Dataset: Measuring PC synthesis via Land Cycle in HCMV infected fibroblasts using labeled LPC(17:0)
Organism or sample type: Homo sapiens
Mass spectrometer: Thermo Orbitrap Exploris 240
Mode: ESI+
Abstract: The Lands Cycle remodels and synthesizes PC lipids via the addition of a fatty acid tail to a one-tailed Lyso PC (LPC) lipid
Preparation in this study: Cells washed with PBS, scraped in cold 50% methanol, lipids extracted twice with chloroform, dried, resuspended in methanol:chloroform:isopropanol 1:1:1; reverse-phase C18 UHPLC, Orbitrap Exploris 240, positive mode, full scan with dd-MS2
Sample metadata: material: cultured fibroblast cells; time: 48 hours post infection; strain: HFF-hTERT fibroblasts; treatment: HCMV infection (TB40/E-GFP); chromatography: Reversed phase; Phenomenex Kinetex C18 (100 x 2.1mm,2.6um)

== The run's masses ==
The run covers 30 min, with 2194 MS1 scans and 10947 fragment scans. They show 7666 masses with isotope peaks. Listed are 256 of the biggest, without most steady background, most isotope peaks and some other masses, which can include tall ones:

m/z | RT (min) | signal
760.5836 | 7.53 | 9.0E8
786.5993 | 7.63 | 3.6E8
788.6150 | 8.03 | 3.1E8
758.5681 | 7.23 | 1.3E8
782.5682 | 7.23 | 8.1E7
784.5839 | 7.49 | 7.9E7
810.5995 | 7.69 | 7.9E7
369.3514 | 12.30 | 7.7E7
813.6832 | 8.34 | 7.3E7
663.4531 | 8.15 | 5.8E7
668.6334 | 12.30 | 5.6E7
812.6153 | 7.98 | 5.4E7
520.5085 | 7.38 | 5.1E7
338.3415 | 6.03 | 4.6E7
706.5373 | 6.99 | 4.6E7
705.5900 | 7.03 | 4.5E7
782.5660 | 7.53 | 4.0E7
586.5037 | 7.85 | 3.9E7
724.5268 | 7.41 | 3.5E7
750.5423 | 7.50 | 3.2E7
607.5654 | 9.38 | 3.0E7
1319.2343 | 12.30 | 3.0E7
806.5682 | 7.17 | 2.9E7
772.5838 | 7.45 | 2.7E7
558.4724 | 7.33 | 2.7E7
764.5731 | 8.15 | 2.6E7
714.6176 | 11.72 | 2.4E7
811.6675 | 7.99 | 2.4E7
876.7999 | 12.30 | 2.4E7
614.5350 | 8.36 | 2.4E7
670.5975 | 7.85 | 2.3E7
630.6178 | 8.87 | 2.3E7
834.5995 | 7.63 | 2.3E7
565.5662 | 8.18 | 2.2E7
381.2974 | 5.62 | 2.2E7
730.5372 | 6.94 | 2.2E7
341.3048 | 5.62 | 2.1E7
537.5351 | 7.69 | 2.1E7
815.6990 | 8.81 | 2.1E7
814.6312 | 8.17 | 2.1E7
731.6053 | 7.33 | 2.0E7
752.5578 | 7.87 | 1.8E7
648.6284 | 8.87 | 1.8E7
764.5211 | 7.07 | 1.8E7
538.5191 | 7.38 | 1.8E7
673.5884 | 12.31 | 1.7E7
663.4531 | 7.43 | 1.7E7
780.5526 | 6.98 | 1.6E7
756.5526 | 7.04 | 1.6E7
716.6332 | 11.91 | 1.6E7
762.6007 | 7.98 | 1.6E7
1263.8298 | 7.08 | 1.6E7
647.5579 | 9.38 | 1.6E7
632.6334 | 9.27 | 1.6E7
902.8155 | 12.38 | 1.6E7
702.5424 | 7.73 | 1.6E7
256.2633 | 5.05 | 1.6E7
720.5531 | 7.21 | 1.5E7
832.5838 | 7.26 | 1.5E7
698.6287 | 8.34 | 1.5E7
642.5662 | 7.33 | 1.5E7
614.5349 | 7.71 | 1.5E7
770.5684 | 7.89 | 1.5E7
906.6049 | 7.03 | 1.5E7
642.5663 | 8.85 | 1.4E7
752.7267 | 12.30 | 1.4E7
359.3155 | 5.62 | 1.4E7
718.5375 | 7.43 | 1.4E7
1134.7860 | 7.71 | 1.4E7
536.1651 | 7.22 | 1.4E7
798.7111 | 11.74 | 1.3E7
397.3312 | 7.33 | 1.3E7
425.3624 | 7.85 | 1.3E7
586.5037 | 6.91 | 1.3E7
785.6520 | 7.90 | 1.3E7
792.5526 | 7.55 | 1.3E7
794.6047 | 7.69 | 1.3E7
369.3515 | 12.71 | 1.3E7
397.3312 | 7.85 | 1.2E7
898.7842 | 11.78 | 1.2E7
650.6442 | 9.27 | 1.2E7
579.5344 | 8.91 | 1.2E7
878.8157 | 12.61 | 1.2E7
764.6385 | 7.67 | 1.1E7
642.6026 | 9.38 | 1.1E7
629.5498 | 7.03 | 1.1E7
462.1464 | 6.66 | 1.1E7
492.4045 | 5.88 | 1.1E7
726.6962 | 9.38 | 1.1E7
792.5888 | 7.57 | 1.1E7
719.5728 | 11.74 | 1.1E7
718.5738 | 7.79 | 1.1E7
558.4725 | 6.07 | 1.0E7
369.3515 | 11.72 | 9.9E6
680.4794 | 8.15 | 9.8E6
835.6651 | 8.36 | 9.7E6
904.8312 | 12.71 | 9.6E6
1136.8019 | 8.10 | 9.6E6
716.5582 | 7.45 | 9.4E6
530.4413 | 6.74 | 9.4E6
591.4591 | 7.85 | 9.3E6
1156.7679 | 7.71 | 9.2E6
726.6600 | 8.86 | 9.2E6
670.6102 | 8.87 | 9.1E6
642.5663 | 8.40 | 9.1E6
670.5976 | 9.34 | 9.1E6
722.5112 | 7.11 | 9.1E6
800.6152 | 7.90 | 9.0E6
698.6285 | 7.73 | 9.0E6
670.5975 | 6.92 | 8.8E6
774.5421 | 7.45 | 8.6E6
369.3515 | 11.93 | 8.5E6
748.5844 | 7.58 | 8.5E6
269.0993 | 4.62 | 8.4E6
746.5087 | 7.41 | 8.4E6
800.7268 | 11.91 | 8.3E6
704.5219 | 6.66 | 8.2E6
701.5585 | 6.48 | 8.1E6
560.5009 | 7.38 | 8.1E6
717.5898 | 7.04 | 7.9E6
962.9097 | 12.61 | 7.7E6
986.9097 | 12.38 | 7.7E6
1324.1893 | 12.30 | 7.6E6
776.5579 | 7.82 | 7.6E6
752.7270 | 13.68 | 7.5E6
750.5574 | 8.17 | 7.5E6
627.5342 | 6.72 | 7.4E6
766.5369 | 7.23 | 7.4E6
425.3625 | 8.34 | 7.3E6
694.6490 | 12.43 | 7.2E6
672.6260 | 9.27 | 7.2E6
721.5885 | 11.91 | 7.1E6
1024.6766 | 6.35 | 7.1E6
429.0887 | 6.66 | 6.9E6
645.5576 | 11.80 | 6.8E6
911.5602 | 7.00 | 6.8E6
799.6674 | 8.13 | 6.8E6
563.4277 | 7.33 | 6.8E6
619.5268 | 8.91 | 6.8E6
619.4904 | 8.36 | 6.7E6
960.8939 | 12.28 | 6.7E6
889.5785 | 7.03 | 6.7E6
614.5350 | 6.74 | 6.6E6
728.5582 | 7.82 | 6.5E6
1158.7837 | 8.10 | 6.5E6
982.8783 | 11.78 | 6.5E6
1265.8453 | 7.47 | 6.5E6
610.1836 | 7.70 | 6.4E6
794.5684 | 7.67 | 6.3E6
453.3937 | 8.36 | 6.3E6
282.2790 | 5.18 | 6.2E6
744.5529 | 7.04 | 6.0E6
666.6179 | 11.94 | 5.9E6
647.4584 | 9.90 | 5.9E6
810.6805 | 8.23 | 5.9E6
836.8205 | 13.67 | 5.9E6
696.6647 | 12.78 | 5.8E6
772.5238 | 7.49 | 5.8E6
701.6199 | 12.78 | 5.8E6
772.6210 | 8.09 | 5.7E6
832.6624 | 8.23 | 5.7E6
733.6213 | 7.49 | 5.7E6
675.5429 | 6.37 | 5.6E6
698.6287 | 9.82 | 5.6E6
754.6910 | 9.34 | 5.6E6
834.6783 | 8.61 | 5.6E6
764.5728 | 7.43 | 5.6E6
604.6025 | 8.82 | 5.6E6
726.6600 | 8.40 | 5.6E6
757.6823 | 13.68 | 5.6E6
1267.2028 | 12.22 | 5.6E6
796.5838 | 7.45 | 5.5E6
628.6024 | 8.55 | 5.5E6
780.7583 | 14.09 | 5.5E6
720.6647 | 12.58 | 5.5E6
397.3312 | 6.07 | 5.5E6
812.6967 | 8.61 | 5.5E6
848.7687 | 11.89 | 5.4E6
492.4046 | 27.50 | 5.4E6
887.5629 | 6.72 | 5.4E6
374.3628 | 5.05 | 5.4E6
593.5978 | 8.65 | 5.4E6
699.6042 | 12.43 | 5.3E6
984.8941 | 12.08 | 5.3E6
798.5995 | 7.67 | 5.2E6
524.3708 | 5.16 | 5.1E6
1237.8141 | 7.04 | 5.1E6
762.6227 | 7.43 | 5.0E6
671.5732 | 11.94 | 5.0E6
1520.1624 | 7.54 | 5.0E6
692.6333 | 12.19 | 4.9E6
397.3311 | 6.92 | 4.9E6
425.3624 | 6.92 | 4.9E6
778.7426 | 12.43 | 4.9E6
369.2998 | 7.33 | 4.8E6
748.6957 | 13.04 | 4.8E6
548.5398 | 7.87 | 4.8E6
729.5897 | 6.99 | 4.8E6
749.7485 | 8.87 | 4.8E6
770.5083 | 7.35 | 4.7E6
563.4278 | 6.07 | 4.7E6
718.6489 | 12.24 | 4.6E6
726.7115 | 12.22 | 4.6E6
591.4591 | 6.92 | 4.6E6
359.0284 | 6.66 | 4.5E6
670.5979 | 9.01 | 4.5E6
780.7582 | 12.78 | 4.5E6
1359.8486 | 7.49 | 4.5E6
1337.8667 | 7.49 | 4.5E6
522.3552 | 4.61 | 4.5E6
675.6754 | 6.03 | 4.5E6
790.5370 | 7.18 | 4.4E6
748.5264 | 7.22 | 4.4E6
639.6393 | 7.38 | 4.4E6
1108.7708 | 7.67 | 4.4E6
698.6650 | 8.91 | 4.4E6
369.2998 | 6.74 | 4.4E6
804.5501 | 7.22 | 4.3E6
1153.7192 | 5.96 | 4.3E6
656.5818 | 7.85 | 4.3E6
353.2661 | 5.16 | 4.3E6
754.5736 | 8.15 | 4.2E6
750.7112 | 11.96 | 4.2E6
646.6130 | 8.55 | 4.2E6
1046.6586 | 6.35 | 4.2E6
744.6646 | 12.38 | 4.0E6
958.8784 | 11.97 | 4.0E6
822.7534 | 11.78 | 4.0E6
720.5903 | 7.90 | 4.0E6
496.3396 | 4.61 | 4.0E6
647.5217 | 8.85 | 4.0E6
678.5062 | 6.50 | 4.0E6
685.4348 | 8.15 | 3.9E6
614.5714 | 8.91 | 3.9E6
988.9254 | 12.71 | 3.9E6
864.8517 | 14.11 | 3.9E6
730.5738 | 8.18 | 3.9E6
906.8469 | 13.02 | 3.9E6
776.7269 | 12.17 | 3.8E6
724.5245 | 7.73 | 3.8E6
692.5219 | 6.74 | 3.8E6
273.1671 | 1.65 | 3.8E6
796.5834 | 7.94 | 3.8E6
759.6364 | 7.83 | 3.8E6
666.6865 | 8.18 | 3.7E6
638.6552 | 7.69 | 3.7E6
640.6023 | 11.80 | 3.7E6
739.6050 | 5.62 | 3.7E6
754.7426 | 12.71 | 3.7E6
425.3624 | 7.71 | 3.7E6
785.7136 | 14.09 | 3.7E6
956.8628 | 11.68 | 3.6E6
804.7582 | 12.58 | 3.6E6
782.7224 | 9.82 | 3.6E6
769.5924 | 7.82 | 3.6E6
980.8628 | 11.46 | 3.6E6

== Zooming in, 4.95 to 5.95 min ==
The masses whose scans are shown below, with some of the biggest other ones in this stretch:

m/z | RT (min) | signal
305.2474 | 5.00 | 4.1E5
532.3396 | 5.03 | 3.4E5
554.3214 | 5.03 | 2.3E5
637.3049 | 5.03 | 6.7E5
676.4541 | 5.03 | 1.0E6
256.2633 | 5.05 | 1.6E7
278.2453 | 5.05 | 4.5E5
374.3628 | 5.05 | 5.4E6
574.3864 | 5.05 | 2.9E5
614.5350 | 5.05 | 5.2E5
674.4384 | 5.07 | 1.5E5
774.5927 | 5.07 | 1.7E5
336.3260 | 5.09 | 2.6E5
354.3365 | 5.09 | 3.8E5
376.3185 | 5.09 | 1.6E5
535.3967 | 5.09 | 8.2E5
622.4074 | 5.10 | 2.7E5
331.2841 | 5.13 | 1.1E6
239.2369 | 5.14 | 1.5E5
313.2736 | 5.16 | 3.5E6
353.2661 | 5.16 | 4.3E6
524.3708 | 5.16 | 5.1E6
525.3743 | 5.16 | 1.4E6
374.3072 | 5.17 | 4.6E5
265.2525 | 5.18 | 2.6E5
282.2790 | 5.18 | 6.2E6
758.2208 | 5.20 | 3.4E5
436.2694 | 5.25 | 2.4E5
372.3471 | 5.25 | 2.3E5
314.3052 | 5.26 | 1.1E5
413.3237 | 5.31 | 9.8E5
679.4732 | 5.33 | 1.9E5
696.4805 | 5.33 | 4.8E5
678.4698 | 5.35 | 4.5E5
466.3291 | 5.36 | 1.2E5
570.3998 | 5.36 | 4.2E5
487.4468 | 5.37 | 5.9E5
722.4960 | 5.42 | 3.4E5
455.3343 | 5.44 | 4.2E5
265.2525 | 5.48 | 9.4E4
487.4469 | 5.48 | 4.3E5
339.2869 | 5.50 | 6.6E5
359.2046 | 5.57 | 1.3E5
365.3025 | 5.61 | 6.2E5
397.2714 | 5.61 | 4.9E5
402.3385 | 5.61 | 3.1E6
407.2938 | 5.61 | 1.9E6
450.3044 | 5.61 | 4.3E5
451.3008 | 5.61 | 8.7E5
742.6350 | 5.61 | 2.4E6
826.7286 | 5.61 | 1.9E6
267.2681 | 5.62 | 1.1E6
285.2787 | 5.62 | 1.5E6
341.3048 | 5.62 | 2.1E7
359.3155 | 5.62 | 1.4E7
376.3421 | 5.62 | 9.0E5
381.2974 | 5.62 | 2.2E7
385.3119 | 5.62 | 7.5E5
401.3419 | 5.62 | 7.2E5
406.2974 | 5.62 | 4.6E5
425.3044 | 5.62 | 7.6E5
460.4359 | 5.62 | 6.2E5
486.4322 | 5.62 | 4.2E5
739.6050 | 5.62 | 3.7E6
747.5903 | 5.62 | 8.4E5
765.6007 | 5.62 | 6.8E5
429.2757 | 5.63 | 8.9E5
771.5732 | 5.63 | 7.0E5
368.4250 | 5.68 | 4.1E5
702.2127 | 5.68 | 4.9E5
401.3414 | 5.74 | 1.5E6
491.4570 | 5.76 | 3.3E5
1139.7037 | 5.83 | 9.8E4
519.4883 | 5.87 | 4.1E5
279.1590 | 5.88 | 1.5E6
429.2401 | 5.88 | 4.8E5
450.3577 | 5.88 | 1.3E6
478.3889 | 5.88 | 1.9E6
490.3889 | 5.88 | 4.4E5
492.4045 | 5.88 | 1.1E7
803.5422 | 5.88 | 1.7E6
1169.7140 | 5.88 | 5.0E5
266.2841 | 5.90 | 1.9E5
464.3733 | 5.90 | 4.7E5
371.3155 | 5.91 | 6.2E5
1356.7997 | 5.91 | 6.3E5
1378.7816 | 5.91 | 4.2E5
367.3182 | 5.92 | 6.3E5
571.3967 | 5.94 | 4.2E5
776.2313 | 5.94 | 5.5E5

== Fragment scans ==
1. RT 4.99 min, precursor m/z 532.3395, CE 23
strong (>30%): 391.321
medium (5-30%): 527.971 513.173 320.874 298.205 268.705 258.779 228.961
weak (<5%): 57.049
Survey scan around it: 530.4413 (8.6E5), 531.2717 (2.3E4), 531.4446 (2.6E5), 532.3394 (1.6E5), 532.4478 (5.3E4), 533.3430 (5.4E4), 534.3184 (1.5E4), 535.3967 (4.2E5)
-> lysophosphatidylethanolamine; LPE 22:3; C27H50NO7P; [M+H]+.
Fragment ions: 391.321: C25H43O3+

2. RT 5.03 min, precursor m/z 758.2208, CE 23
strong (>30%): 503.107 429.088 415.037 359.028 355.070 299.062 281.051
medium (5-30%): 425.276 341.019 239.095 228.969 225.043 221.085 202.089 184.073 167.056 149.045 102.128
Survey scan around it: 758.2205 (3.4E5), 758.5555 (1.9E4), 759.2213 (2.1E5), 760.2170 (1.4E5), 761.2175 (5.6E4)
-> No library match. Formula: undetermined.

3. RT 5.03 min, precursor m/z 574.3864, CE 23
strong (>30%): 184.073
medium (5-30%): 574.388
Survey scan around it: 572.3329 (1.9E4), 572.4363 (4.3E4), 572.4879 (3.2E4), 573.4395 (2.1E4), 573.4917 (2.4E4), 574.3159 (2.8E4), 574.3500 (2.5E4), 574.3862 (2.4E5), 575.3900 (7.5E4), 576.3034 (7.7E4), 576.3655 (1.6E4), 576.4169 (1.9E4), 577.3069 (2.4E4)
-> Likely the lipid LPC 22:3 (C30H56NO7P, [M+H]+).
Fragment ions: 184.073: C5H15NO4P+; 574.388: C30H57NO7P+ precursor

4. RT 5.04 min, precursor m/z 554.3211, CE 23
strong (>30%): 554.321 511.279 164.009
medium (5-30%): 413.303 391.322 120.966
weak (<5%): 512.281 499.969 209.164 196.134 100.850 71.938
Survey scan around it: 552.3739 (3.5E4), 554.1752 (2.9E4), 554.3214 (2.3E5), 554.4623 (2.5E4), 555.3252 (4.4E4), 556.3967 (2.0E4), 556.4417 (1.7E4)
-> Elutes with scan 1, and the two masses fit one molecule, C27H50NO7P, as [M+H]+ there and [M+Na]+ here. Likely the lipid PE O-22:3 (C27H50NO7P, [M+Na]+).
Fragment ions: 164.009: C2H8NNaO4P+; 391.322: C25H43O3+; 511.279: C25H45NaO7P+ (loss of C2H5N); 554.321: C27H50NNaO7P+ precursor

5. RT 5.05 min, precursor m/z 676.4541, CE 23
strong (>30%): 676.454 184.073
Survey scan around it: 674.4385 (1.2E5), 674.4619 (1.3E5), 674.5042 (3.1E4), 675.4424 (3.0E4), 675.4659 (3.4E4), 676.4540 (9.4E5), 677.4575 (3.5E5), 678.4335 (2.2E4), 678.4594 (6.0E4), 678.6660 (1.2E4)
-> Ion formula C35H67NO9P+; adduct and structure open. Class: Glycerophospholipids. A better scan would help confirm this.
Fragment ions: 184.073: C5H15NO4P+; 676.454: C35H67NO9P+ precursor

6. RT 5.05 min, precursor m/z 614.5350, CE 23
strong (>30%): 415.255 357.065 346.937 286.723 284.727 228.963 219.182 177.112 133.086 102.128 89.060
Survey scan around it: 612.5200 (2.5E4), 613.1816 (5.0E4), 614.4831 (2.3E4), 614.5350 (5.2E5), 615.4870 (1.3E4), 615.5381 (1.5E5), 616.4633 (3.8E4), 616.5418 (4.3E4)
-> Ion formula C36H72NO6+; adduct and structure open. A better scan would help confirm this.

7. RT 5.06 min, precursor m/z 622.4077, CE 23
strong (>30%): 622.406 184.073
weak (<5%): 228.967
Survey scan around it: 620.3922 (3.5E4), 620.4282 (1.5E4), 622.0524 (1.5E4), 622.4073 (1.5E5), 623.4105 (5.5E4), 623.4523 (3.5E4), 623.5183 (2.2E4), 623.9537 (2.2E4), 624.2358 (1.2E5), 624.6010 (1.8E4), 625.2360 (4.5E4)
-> Likely the lipid PC 23:1;O (C31H60NO9P, [M+H]+).
Fragment ions: 184.073: C5H15NO4P+; 622.406: C31H61NO9P+ precursor

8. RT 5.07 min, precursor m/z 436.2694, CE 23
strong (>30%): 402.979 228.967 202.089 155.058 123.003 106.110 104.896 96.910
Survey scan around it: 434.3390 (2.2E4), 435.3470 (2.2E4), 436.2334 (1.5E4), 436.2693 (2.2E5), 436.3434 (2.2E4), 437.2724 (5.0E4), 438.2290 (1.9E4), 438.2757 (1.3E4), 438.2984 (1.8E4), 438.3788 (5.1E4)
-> Ion formula probably C24H38NO6+. A better scan would help confirm this. Some main peaks are unassigned, so the spectrum may be mixed.

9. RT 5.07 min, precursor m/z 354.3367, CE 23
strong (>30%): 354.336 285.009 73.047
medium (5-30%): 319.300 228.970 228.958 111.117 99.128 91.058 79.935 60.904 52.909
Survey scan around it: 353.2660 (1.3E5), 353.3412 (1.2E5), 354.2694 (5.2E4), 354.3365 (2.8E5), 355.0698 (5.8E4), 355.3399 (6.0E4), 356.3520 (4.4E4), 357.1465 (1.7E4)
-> Reads as siloxane background ion.

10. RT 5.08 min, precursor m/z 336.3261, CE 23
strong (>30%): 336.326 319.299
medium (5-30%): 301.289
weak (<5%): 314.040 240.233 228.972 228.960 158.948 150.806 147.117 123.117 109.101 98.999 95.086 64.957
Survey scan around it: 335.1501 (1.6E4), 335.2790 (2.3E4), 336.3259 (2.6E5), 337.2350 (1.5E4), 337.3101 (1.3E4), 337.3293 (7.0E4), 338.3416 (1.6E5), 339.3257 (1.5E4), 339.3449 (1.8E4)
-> Ion formula C22H42NO+; adduct and structure open.
Fragment ions: 95.086: C7H11+; 109.101: C8H13+; 123.117: C9H15+; 147.117: C11H15+; 240.233: C15H30NO+ (loss of C7H12); 301.289: C22H37+ (loss of H2O + NH3); 319.299: C22H39O+ (loss of NH3); 336.326: C22H42NO+ precursor

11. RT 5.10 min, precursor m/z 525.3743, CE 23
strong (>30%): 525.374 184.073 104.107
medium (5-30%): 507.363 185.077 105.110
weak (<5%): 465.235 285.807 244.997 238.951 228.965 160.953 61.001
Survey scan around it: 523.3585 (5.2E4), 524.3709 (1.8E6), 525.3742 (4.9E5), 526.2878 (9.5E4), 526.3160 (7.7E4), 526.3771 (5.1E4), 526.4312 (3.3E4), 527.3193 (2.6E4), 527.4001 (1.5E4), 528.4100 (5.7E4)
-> Ion formula C26H55NO7P+; adduct and structure open. What was isolated is the M+1 isotope of that ion.

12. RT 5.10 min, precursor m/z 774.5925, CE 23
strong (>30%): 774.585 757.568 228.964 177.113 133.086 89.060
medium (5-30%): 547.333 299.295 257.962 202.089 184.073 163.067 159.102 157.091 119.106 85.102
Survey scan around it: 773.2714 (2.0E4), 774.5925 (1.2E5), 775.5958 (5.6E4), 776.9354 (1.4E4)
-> Tentatively CCCCCCCCCCCCCCCOCCOCCOCCOCCOCCOCCOCCOCCOCCOCCOCCOCCO or a related isomer (C39H80O13, [M+NH4]+).
Candidates for C39H80O13 [M+NH4]+, with the chance of each: CCCCCCCCCCCCCCCOCCOCCOCCOCCOCCOCCOCCOCCOCCOCCOCCOCCO: 0.14; not listed: 0.86
Fragment ions: 85.102: C6H13+; 89.060: C4H9O2+; 119.106: C6H15O2+; 133.086: C6H13O3+; 159.102: C8H15O3+; 177.113: C8H17O4+; 299.295: C19H39O2+; 547.333: C24H51O13+; 757.568: C39H81O13+ (loss of NH3); 774.585: C39H84NO13+ precursor

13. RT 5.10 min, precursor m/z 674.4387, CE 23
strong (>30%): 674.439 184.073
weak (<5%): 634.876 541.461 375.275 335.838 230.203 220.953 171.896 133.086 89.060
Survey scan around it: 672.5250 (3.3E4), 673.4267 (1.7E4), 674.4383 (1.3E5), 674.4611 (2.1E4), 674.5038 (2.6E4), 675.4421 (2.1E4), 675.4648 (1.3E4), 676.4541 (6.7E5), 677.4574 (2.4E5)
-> A weak lead: PS 29:1, C35H66NO10P, [M+H-H2O]+.
Fragment ions: 184.073: C5H15NO4P+; 674.439: C35H65NO9P+ precursor

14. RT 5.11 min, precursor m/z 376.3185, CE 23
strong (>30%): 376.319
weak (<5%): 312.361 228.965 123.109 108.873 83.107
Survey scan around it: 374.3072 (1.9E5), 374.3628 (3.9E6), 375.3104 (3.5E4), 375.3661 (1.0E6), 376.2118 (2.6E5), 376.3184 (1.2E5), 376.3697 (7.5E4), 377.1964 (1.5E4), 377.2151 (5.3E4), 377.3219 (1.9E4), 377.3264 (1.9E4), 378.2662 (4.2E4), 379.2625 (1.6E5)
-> Ion formula C22H43NNaO2+; adduct and structure open. This ion alone may not settle the call. The spectrum may be mixed.

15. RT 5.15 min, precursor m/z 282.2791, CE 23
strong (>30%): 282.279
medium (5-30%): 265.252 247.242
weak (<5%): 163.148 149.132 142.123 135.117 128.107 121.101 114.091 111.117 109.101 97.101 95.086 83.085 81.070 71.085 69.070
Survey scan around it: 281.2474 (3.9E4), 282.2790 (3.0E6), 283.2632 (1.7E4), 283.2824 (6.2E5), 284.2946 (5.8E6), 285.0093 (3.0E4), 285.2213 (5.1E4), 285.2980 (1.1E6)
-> A weak lead: FA 18:1 amide, C18H35NO, [M+H]+.
Fragment ions: 69.070: C5H9+; 71.085: C5H11+; 81.070: C6H9+; 83.085: C6H11+; 95.086: C7H11+; 97.101: C7H13+; 109.101: C8H13+; 111.117: C8H15+; 114.091: C6H12NO+; 121.101: C9H13+; 128.107: C7H14NO+; 135.117: C10H15+; 142.123: C8H16NO+; 149.132: C11H17+; 247.242: C18H31+ (loss of H2O + NH3); 265.252: C18H33O+ (loss of NH3); 282.279: C18H36NO+ precursor

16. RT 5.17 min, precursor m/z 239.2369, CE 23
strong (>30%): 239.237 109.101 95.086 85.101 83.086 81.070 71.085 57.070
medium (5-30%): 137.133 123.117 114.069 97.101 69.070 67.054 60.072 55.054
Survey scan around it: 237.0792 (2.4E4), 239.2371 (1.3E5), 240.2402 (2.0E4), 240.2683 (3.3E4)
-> Ion formula C16H31O+; adduct and structure open. Class: Fatty Acyls.
Fragment ions: 55.054: C4H7+; 57.070: C4H9+; 67.054: C5H7+; 69.070: C5H9+; 71.085: C5H11+; 81.070: C6H9+; 83.086: C6H11+; 85.101: C6H13+; 95.086: C7H11+; 97.101: C7H13+; 109.101: C8H13+; 123.117: C9H15+; 137.133: C10H17+; 239.237: C16H31O+ precursor

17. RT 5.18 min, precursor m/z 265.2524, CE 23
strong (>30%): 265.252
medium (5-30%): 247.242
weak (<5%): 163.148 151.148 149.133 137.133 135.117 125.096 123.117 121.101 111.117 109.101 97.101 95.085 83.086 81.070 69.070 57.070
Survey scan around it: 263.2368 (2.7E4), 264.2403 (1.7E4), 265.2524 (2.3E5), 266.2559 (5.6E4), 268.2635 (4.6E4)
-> Elutes with scan 15, and the two masses fit one molecule, C18H35NO, as [M+H]+ there and [M+H-NH3]+ here. So this ion is probably C18H33O+.
Fragment ions: 57.070: C4H9+; 69.070: C5H9+; 81.070: C6H9+; 83.086: C6H11+; 95.085: C7H11+; 97.101: C7H13+; 109.101: C8H13+; 111.117: C8H15+; 121.101: C9H13+; 123.117: C9H15+; 125.096: C8H13O+; 135.117: C10H15+; 137.133: C10H17+; 149.133: C11H17+; 151.148: C11H19+; 163.148: C12H19+; 247.242: C18H31+ (loss of H2O); 265.252: C18H33O+ precursor

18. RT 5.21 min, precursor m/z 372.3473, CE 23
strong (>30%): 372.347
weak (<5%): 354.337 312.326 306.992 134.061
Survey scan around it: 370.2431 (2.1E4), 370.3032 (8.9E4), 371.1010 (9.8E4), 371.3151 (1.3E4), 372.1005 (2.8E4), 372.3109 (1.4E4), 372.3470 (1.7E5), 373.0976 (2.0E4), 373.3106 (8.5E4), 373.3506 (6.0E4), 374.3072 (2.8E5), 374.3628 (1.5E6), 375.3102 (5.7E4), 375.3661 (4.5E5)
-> Ion formula C22H46NO3+; adduct and structure open.
Fragment ions: 312.326: C20H42NO+ (loss of C2H4O2); 354.337: C22H44NO2+ (loss of H2O); 372.347: C22H46NO3+ precursor

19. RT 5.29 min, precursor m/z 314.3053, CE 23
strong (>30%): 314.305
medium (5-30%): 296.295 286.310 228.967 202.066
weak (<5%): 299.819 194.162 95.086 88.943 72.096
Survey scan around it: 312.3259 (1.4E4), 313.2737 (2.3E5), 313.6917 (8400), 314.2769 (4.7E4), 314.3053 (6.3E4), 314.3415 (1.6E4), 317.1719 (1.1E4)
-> Ion formula C19H40NO2+; adduct and structure open. The spectrum may be mixed.

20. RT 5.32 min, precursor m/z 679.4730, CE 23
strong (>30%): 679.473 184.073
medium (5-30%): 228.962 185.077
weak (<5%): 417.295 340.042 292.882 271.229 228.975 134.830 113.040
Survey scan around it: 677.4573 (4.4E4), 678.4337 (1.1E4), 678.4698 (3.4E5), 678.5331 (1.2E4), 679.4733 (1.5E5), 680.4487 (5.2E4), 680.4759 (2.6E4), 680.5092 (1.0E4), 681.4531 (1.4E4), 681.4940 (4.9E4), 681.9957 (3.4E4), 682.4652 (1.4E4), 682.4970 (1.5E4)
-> Ion formula probably C35H69NO9P+. What was isolated is the M+1 isotope of that ion.

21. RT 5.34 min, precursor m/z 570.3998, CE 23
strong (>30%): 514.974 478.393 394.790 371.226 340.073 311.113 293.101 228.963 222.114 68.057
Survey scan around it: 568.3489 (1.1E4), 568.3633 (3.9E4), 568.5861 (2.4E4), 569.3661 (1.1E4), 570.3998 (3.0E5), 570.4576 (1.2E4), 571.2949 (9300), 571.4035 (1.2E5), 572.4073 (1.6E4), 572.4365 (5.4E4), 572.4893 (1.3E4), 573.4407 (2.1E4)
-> Ion formula probably C31H56NO8+. Some main peaks are unassigned, so the spectrum may be mixed.

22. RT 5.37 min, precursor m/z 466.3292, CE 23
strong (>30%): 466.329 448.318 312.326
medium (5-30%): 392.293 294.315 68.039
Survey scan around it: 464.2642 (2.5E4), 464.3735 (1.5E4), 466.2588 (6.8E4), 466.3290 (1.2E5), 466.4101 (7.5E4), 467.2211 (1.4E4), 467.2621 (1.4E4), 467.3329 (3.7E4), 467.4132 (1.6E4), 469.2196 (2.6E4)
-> Likely formula C23H48NO6P ([M+H]+, ion C23H49NO6P+).
Fragment ions: 294.315: C20H40N+; 312.326: C20H42NO+; 392.293: C20H43NO4P+ (loss of C3H6O2); 448.318: C23H47NO5P+ (loss of H2O); 466.329: C23H49NO6P+ precursor

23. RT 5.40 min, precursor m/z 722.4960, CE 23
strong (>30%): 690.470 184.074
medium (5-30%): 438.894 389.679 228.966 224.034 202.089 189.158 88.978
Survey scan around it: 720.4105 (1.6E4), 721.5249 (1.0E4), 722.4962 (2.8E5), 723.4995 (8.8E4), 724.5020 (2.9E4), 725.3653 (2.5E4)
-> Ion formula C37H73NO10P+; adduct and structure open.
Fragment ions: 184.074: C5H15NO4P+; 690.470: C36H69NO9P+ (loss of CH4O)

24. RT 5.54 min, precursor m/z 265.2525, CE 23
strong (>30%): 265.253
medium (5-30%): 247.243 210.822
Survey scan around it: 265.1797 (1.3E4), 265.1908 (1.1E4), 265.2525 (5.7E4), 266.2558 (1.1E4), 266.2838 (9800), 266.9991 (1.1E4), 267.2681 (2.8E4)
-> Ion formula C18H33O+; adduct and structure open. A better scan would help confirm this.
Fragment ions: 247.243: C18H31+ (loss of H2O); 265.253: C18H33O+ precursor

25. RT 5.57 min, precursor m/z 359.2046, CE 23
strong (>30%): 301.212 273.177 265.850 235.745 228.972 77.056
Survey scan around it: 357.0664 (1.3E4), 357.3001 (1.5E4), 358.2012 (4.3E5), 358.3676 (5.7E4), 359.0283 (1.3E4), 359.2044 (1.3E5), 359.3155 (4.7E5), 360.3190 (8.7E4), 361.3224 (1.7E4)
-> Ion formula probably C21H28NO4+. What was isolated is the M+1 isotope of that ion. The spectrum may be mixed.

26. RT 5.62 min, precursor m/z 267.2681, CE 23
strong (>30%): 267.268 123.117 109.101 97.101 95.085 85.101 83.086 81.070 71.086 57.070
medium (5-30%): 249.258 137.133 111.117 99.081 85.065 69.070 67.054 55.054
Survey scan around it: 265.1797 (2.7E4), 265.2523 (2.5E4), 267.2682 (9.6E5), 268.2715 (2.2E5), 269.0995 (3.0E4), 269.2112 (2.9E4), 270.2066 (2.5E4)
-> Ion formula C18H35O+; adduct and structure open. Class: Fatty Acyls.
Fragment ions: 55.054: C4H7+; 57.070: C4H9+; 67.054: C5H7+; 69.070: C5H9+; 71.086: C5H11+; 81.070: C6H9+; 83.086: C6H11+; 85.065: C5H9O+; 85.101: C6H13+; 95.085: C7H11+; 97.101: C7H13+; 99.081: C6H11O+; 109.101: C8H13+; 111.117: C8H15+; 123.117: C9H15+; 137.133: C10H17+; 249.258: C18H33+ (loss of H2O); 267.268: C18H35O+ precursor

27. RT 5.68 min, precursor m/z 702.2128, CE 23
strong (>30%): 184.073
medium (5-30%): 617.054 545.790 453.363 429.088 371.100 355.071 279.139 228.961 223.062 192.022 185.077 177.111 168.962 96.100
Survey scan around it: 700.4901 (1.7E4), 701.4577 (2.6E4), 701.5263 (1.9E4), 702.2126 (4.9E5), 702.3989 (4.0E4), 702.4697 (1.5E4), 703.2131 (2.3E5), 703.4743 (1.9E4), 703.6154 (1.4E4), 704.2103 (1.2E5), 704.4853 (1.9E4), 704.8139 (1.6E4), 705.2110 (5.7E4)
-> Formula C30H34F3N3O13 ([M+H]+), rings plus double bonds: 14. No structure assigned.
Fragment ions: 177.111: C8H17O4+; 223.062: C8H12FO6+; 355.071: C21H11N2O4+

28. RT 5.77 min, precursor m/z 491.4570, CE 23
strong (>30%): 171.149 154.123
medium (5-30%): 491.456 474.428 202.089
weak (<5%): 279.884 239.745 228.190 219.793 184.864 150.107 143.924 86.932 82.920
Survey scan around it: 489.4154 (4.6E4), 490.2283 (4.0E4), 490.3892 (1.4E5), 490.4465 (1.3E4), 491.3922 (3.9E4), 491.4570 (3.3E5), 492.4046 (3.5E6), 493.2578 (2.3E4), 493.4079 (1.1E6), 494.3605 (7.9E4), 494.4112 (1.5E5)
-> Likely formula C31H58N2O2 ([M+H]+, ion C31H59N2O2+).
Fragment ions: 154.123: C9H16NO+; 171.149: C9H19N2O+; 491.456: C31H59N2O2+ precursor

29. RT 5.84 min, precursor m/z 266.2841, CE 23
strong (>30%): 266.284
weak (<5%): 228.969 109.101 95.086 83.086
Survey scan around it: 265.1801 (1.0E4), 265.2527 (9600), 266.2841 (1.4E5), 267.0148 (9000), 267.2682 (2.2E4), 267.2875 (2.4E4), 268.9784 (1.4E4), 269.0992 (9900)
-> Ion formula C18H36N+; adduct and structure open.
Fragment ions: 83.086: C6H11+; 95.086: C7H11+; 109.101: C8H13+; 266.284: C18H36N+ precursor

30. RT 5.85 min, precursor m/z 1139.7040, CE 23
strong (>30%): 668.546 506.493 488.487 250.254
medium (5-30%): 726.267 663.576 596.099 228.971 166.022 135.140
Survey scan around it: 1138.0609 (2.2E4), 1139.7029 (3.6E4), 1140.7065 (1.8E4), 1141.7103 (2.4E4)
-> Likely formula C56H102N2O21 ([M+H]+, ion C56H103N2O21+).
Candidates for C56H102N2O21 [M+H]+, with the chance of each: GM3 d20:1/13:0, CCCCCCCCCCCCCCCC=CC(O)C(COC1OC(CO)C(OC2OC(CO)C(O)C(OC3(C(=O)O)CC(O)C(NC(C)=O)C(C(O)C(O)CO)O3)C2O)C(O)C1O)NC(=O)CCCCCCCCCCCC: 0.20; GM3 d18:1/15:0, CCCCCCCCCCCCCC=CC(O)C(COC1OC(CO)C(OC2OC(CO)C(O)C(OC3(C(=O)O)CC(O)C(NC(C)=O)C(C(O)C(O)CO)O3)C2O)C(O)C1O)NC(=O)CCCCCCCCCCCCCC: 0.06; not listed: 0.74
Fragment ions: 250.254: C17H32N+; 506.493: C33H64NO2+; 663.576: C38H79O8+; 668.546: C39H74NO7+; 726.267: C29H46N2O19+•

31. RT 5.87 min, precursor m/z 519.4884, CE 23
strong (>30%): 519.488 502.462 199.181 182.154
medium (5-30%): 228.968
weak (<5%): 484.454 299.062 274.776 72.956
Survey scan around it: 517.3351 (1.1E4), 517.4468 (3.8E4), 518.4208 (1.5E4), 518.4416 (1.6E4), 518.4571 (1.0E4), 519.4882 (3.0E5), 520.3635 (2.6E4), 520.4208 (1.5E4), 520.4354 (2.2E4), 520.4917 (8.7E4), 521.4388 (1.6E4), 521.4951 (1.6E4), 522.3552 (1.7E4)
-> Ion formula probably C33H63N2O2+.
Fragment ions: 182.154: C11H20NO+; 199.181: C11H23N2O+; 502.462: C33H60NO2+ (loss of NH3); 519.488: C33H63N2O2+ precursor

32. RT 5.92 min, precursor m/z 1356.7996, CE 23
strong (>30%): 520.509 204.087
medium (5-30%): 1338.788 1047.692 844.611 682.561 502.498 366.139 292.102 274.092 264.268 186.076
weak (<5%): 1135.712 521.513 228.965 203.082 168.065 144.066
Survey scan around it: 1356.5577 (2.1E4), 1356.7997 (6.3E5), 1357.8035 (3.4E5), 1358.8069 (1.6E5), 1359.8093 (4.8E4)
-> Likely formula C65H117N3O26 ([M+H]+, ion C65H118N3O26+). Class: Sphingolipids.
Candidates for C65H117N3O26 [M+H]+, with the chance of each: GM2 d18:1/16:0, CCCCCCCCCCCCCC=CC(O)C(COC1OC(CO)C(OC2OC(CO)C(OC3OC(CO)C(O)C(O)C3NC(C)=O)C(OC3(C(=O)O)CC(O)C(NC(C)=O)C(C(O)C(O)CO)O3)C2O)C(O)C1O)NC(=O)CCCCCCCCCCCCCCC: 0.47; GM2 d20:1/14:0, CCCCCCCCCCCCCCCC=CC(O)C(COC1OC(CO)C(OC2OC(CO)C(OC3OC(CO)C(O)C(O)C3NC(C)=O)C(OC3(C(=O)O)CC(O)C(NC(C)=O)C(C(O)C(O)CO)O3)C2O)C(O)C1O)NC(=O)CCCCCCCCCCCCC: 0.04; CCCCCCCCCCCCCC=CC(O)C(COC1OC(CO)C(OC2OC(CO)C(OC3OC(COC4(C(=O)O)CC(O)C(NC(C)=O)C(C(O)C(O)CO)O4)C(O)C(O)C3NC(C)=O)C(O)C2O)C(O)C1O)NC(=O)CCCCCCCCCCCCCCC: 0.04; not listed: 0.45
Fragment ions: 186.076: C8H12NO4+; 203.082: C11H11N2O2+; 204.087: C8H14NO5+; 264.268: C18H34N+; 274.092: C11H16NO7+; 292.102: C11H18NO8+; 366.139: C14H24NO10+; 502.498: C34H64NO+; 844.611: C41H86N3O14+; 1047.692: C54H99N2O17+; 1338.788: C65H116N3O25+ (loss of H2O)

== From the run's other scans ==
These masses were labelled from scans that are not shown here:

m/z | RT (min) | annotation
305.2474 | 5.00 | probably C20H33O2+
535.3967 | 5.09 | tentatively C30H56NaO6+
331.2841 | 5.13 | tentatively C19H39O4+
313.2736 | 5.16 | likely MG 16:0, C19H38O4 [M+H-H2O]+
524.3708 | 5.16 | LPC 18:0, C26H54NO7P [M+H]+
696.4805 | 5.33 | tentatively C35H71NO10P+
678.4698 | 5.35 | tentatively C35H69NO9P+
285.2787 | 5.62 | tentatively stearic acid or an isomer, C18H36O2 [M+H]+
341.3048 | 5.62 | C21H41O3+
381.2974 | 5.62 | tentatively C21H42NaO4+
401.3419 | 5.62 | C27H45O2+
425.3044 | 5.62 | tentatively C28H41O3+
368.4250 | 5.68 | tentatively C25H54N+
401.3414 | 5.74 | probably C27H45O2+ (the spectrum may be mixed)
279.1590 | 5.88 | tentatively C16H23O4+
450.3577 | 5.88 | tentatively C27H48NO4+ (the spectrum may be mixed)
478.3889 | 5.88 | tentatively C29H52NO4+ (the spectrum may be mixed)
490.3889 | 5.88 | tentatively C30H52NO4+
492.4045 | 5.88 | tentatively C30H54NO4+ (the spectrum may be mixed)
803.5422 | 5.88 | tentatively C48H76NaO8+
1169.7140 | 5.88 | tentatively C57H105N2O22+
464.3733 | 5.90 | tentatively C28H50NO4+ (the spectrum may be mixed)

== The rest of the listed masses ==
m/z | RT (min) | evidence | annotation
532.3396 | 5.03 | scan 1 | LPE 22:3, C27H50NO7P [M+H]+
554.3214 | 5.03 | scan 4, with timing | probably [M+Na]+ of the molecule that gives 532.3396 (LPE 22:3)
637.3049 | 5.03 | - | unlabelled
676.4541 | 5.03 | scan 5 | probably C35H67NO9P+
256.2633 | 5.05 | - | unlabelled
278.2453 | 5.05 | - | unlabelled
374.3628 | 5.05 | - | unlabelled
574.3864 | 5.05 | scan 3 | likely LPC 22:3, C30H56NO7P [M+H]+
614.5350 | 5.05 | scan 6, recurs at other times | probably C36H72NO6+ (perhaps background, or a peak's tail)
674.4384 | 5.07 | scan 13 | tentatively PS 29:1, C35H66NO10P [M+H-H2O]+
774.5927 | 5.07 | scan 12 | tentatively CCCCCCCCCCCCCCCOCCOCCOCCOCCOCCOCCOCCOCCOCCOCCOCCOCCO or an isomer, C39H80O13 [M+NH4]+, usually a lab contaminant
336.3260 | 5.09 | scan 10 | C22H42NO+
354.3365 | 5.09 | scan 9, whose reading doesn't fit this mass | unlabelled
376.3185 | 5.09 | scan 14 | probably C22H43NNaO2+ (the spectrum may be mixed)
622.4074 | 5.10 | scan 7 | likely PC 23:1;O, C31H60NO9P [M+H]+
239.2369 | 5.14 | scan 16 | C16H31O+
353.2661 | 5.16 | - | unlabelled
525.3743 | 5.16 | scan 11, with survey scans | probably an isotope peak of 524.3708
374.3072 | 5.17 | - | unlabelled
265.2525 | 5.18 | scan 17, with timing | probably [M+H-NH3]+ of the molecule that gives 282.2790 (tentatively FA 18:1 amide), usually a lab contaminant
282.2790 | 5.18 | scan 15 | tentatively FA 18:1 amide, C18H35NO [M+H]+, usually a lab contaminant
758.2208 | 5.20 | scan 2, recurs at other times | unlabelled (perhaps background, or a peak's tail)
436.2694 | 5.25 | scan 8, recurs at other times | tentatively C24H38NO6+ (the spectrum may be mixed) (perhaps background, or a peak's tail)
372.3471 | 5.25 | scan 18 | C22H46NO3+
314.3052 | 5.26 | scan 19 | probably C19H40NO2+ (the spectrum may be mixed)
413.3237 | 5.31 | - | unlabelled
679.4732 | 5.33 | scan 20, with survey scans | probably an isotope peak of 678.4698
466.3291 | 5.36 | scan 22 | probably C23H48NO6P [M+H]+
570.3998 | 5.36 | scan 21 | tentatively C31H56NO8+ (the spectrum may be mixed)
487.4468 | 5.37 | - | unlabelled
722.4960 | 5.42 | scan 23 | C37H73NO10P+
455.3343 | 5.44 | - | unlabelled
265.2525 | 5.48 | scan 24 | probably C18H33O+
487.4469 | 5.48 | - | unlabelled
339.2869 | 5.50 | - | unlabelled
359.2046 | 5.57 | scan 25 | perhaps an isotope peak of C21H28NO4+
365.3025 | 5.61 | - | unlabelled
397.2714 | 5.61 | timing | probably [M+K]+ of the molecule that gives 381.2974 (tentatively C21H42O4)
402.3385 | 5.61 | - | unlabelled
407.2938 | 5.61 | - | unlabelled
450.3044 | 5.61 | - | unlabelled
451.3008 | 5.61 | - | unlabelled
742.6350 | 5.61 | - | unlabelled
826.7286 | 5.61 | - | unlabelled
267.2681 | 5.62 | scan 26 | C18H35O+
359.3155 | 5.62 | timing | probably [M+H]+ of the molecule that gives 381.2974 (tentatively C21H42O4)
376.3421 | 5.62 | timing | probably [M+NH4]+ of the molecule that gives 381.2974 (tentatively C21H42O4)
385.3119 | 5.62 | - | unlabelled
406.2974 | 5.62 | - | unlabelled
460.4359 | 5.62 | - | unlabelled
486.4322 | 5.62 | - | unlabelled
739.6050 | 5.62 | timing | probably [2M+Na]+ of the molecule that gives 381.2974 (tentatively C21H42O4)
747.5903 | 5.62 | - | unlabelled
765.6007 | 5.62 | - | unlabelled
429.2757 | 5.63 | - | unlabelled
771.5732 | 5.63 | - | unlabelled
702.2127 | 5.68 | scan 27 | probably C30H34F3N3O13 [M+H]+
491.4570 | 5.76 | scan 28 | probably C31H58N2O2 [M+H]+
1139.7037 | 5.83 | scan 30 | probably C56H102N2O21 [M+H]+
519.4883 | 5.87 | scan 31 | tentatively C33H63N2O2+
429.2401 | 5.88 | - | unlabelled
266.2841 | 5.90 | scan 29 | C18H36N+
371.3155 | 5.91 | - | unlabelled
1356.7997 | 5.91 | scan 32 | probably C65H117N3O26 [M+H]+
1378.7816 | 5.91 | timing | probably [M+Na]+ of the molecule that gives 1356.7997 (C65H117N3O26)
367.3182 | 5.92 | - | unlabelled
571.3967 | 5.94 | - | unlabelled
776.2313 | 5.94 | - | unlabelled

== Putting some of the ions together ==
- At 5.03 min, 2 masses probably come from one molecule, LPE 22:3 (C27H50NO7P): 532.3396 [M+H]+ and 554.3214 [M+Na]+.
- At 5.18 min, 2 masses probably come from one molecule, tentatively FA 18:1 amide (C18H35NO), usually a lab contaminant: 282.2790 [M+H]+ and 265.2525 [M+H-NH3]+.
- At 5.62 min, 5 masses probably come from one molecule, C21H42O4: 381.2974 [M+Na]+, 359.3155 [M+H]+, 376.3421 [M+NH4]+, 397.2714 [M+K]+ and 739.6050 [2M+Na]+.
- At 5.91 min, 2 masses probably come from one molecule, C65H117N3O26: 1356.7997 [M+H]+ and 1378.7816 [M+Na]+.